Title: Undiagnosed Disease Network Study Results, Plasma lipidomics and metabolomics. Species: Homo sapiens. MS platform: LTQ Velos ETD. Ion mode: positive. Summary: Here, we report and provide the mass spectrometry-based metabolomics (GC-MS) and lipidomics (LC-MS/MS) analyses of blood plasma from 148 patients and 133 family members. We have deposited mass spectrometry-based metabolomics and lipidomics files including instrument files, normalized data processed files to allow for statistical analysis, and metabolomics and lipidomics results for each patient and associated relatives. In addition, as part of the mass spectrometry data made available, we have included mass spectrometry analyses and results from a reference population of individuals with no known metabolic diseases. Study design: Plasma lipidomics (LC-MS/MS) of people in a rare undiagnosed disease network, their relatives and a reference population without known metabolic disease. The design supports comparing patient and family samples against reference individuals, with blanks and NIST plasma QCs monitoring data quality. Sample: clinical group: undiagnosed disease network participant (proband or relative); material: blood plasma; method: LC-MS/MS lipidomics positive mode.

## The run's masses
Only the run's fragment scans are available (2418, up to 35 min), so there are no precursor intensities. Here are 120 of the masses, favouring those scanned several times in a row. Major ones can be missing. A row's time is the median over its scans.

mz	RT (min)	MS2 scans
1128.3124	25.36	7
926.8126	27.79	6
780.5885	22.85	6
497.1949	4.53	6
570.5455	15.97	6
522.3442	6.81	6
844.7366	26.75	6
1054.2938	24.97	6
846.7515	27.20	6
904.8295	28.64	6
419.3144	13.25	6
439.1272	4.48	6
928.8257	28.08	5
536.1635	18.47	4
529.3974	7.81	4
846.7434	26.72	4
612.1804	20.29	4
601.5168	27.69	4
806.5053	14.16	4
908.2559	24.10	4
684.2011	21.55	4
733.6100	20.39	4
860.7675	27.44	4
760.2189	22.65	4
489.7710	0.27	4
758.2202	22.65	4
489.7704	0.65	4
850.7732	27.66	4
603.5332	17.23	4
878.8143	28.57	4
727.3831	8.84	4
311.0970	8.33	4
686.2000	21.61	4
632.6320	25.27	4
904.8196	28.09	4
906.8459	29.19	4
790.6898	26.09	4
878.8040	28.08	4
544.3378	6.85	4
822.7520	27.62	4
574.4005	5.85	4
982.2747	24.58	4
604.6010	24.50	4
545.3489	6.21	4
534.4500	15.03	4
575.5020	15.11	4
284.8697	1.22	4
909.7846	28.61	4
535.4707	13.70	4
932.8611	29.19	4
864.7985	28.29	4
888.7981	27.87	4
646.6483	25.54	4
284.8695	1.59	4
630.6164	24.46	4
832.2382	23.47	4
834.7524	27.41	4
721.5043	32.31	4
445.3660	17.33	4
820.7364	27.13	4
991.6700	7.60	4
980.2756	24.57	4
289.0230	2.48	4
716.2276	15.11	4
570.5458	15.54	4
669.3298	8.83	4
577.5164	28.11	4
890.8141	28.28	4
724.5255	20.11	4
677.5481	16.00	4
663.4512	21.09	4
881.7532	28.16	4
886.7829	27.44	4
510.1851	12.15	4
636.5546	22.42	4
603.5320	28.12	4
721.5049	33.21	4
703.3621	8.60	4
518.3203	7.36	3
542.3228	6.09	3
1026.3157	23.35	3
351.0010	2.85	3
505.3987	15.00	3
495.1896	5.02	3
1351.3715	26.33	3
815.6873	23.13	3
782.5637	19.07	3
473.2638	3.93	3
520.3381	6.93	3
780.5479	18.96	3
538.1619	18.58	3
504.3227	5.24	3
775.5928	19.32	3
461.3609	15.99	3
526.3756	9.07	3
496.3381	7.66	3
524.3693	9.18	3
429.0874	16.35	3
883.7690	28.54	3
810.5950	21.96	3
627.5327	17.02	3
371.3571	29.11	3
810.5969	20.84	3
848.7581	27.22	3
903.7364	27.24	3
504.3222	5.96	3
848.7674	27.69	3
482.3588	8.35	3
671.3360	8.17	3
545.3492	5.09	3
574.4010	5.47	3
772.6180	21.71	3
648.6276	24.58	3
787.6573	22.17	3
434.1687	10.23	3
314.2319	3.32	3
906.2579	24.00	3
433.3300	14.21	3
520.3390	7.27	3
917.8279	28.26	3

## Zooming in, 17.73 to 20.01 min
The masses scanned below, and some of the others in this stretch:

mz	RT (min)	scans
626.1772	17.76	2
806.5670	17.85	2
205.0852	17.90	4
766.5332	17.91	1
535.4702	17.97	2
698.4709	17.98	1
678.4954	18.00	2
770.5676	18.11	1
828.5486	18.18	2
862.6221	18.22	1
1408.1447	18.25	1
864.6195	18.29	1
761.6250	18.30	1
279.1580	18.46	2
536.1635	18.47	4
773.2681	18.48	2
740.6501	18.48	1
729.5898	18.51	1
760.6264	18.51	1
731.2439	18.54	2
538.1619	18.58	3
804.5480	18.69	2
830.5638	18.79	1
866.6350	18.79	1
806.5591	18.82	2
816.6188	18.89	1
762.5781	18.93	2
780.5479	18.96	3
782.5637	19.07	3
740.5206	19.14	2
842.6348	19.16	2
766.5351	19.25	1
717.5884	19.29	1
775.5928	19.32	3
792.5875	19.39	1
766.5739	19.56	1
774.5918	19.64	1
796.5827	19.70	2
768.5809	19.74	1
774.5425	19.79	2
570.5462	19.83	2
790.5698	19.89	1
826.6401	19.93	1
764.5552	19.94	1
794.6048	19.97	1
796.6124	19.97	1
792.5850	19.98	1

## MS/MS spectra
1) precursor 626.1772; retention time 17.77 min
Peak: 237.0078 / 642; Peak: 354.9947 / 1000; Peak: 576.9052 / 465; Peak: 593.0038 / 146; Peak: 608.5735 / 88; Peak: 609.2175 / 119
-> Likely siloxane background ion. A better scan would help confirm this.

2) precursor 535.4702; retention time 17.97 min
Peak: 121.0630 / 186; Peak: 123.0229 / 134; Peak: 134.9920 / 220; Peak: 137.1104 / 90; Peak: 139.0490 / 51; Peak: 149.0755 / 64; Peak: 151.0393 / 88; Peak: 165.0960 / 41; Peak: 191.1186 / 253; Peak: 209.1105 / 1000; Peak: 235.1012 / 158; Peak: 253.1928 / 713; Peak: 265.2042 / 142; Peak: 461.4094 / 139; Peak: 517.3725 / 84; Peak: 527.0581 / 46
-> Ion formula C34H63O4+; adduct and structure open. A better scan would help confirm this.

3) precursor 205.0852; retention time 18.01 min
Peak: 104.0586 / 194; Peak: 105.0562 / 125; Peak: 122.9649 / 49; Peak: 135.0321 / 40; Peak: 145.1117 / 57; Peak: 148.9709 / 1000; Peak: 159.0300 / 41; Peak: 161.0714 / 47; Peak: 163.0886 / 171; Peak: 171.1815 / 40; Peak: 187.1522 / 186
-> Tentative composition C12H13O3+. A better scan would help confirm this. Some main peaks are unassigned, so the spectrum may be mixed.

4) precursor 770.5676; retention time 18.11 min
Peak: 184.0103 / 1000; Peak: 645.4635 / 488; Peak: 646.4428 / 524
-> Tentative composition C43H81NO8P+. A better scan would help confirm this.

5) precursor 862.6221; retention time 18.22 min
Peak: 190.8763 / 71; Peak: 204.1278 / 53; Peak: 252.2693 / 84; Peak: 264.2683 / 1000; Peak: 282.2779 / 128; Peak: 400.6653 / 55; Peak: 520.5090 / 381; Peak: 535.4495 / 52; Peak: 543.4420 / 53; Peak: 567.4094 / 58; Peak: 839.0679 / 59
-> A weak lead: Hex2Cer 34:1;O2, C46H87NO13, [M+H]+.
Peak assignments:
264.2683 C18H34N+
282.2779 C18H36NO+
520.5090 C34H66NO2+
567.4094 C29H59O10+

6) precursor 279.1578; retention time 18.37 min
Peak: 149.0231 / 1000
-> Likely formula C16H22O4 ([M+H]+, ion C16H23O4+). Class: Benzene and substituted derivatives.
Peak assignments:
149.0231 C8H5O3+
Structure candidates for C16H22O4 [M+H]+, most likely first:
0.27 Dibutyl phthalate, CCCCOC(=O)c1ccccc1C(=O)OCCCC
0.06 Diisobutyl phthalate, CC(C)COC(=O)c1ccccc1C(=O)OCC(C)C
0.05 Octyl hydrogen phthalate, CCCCCCCCOC(=O)c1ccccc1C(=O)O
0.62 not listed

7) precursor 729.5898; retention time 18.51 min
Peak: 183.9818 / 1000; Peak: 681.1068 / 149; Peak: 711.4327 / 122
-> Ion formula C41H82N2O6P+; adduct and structure open. A better scan would help confirm this. Some main peaks are unassigned, so the spectrum may be mixed.

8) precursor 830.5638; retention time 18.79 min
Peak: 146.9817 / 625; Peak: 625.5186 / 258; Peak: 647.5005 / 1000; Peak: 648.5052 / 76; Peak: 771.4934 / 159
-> Likely formula C46H82NO8P ([M+Na]+, ion C46H82NNaO8P+). Class: Glycerophospholipids.
Peak assignments:
146.9817 C2H5NaO4P+
625.5186 C41H69O4+
771.4934 C43H73NaO8P+ loss of C3H9N

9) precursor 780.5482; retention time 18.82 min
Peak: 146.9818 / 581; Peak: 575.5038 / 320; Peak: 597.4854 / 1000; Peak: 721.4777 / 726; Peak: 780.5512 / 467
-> Likely formula C42H80NO8P ([M+Na]+, ion C42H80NNaO8P+). Class: Glycerophospholipids.
Peak assignments:
146.9818 C2H5NaO4P+
575.5038 C37H67O4+
721.4777 C39H71NaO8P+ loss of C3H9N
780.5512 C42H80NNaO8P+ precursor

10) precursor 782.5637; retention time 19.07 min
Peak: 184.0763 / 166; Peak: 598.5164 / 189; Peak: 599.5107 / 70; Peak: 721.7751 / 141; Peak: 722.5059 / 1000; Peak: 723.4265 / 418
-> Tentative composition C44H81NO8P+. A better scan would help confirm this.

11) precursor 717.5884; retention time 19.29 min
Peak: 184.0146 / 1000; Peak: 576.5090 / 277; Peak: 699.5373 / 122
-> Likely the lipid SM 35:1;O2 (C40H81N2O6P, [M+H]+). A better scan would help confirm this.
Peak assignments:
184.0146 C7H7NO3P+
576.5090 C33H71NO4P+

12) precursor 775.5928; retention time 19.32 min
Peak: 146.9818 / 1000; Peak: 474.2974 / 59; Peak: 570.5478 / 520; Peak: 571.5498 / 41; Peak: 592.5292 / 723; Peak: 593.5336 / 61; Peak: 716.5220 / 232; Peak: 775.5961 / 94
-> Tentative composition C42H84N2O8P+. A better scan would help confirm this.
Peak assignments:
474.2974 C24H45NO6P+
592.5292 C37H70NO4+
716.5220 C39H75NO8P+ loss of C3H9N
775.5961 C42H84N2O8P+ precursor

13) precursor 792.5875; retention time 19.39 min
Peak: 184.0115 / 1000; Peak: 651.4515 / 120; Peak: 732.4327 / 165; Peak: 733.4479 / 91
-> Tentative composition C46H83NO7P+.

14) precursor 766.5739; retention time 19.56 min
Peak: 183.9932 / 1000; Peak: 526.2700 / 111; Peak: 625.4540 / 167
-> Tentative composition C44H81NO7P+. A better scan would help confirm this.

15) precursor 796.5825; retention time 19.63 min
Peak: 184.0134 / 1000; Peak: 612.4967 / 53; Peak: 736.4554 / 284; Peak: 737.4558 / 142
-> Tentative composition C45H83NO8P+.

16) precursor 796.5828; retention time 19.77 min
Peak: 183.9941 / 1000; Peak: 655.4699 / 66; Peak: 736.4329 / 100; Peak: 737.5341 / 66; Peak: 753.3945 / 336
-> Tentative composition C45H83NO8P+.
Peak assignments:
655.4699 C37H68O7P+

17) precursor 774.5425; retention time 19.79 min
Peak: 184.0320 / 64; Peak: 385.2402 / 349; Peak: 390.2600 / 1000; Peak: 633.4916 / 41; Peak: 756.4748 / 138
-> Ion formula C45H77NO7P+; adduct and structure open. A better scan would help confirm this.

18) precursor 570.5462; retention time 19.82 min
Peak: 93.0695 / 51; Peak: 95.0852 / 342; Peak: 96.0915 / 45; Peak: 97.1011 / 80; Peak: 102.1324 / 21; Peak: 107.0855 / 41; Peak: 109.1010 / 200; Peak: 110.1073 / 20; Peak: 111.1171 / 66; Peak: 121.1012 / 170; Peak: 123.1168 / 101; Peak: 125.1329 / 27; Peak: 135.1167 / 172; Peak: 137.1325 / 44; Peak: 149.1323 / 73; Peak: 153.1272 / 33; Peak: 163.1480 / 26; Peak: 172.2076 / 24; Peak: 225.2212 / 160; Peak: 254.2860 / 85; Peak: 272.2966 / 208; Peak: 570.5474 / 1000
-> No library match. No formula scored well. Fragments with one fitting formula: 163.1480 C12H19+, 153.1272 C10H17O+, 149.1323 C11H17+, 137.1325 C10H17+, 135.1167 C10H15+, 125.1329 C9H17+, 123.1168 C9H15+, 121.1012 C9H13+, 111.1171 C8H15+, 109.1010 C8H13+, 107.0855 C8H11+, 97.1011 C7H13+, 95.0852 C7H11+, 93.0695 C7H9+.

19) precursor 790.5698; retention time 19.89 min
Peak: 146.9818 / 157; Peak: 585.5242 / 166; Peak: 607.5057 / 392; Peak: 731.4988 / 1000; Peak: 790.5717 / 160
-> Likely formula C44H82NO7P ([M+Na]+, ion C44H82NNaO7P+). Class: Glycerophospholipids.
Peak assignments:
146.9818 C2H5NaO4P+
585.5242 C39H69O3+
731.4988 C41H73NaO7P+ loss of C3H9N
790.5717 C44H82NNaO7P+ precursor

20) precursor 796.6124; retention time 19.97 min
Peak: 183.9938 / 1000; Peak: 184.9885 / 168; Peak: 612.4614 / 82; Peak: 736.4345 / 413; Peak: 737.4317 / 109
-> A weak lead: PC O-38:5, C46H84NO7P, [M+H]+. The selected precursor is its M+2 isotope peak.

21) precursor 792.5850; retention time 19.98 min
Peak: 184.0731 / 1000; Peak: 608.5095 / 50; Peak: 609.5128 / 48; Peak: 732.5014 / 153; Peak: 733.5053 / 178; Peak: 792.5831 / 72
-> Likely the lipid PC O-38:6 (C46H82NO7P, [M+H]+).
Peak assignments:
184.0731 C5H15NO4P+
792.5831 C46H83NO7P+ precursor

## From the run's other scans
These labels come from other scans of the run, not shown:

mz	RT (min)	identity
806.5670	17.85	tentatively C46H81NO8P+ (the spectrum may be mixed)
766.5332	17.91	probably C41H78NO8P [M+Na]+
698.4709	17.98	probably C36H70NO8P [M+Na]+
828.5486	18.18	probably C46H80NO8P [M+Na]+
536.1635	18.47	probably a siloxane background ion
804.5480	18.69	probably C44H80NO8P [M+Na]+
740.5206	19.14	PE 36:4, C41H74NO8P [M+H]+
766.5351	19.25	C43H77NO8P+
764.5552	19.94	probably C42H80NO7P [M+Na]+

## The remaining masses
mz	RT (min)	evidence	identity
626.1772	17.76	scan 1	probably a siloxane background ion
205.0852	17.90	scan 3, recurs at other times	tentatively C12H13O3+ (the spectrum may be mixed) (perhaps background, or a peak's tail)
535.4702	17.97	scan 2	probably C34H63O4+
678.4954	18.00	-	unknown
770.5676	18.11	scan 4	tentatively C43H81NO8P+
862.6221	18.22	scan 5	tentatively Hex2Cer 34:1;O2, C46H87NO13 [M+H]+
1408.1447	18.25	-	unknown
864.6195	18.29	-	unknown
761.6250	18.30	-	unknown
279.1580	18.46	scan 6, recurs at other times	probably C16H22O4 [M+H]+ (perhaps background, or a peak's tail)
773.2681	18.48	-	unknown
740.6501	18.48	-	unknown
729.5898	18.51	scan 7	probably C41H82N2O6P+ (the spectrum may be mixed)
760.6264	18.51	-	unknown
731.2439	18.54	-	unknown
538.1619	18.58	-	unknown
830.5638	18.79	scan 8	probably C46H82NO8P [M+Na]+
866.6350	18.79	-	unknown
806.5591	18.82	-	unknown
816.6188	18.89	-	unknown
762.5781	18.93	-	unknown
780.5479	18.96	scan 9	probably C42H80NO8P [M+Na]+
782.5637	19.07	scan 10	tentatively C44H81NO8P+
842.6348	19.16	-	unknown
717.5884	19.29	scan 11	likely SM 35:1;O2, C40H81N2O6P [M+H]+
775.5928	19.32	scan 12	tentatively C42H84N2O8P+
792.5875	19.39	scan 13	tentatively C46H83NO7P+
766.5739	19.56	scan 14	tentatively C44H81NO7P+
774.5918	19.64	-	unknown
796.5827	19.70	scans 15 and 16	tentatively C45H83NO8P+
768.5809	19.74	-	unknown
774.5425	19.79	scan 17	probably C45H77NO7P+
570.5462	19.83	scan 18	unknown
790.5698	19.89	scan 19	probably C44H82NO7P [M+Na]+
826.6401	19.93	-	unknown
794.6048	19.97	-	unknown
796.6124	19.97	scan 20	perhaps an isotope peak of C46H85NO7P+
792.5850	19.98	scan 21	likely PC O-38:6, C46H82NO7P [M+H]+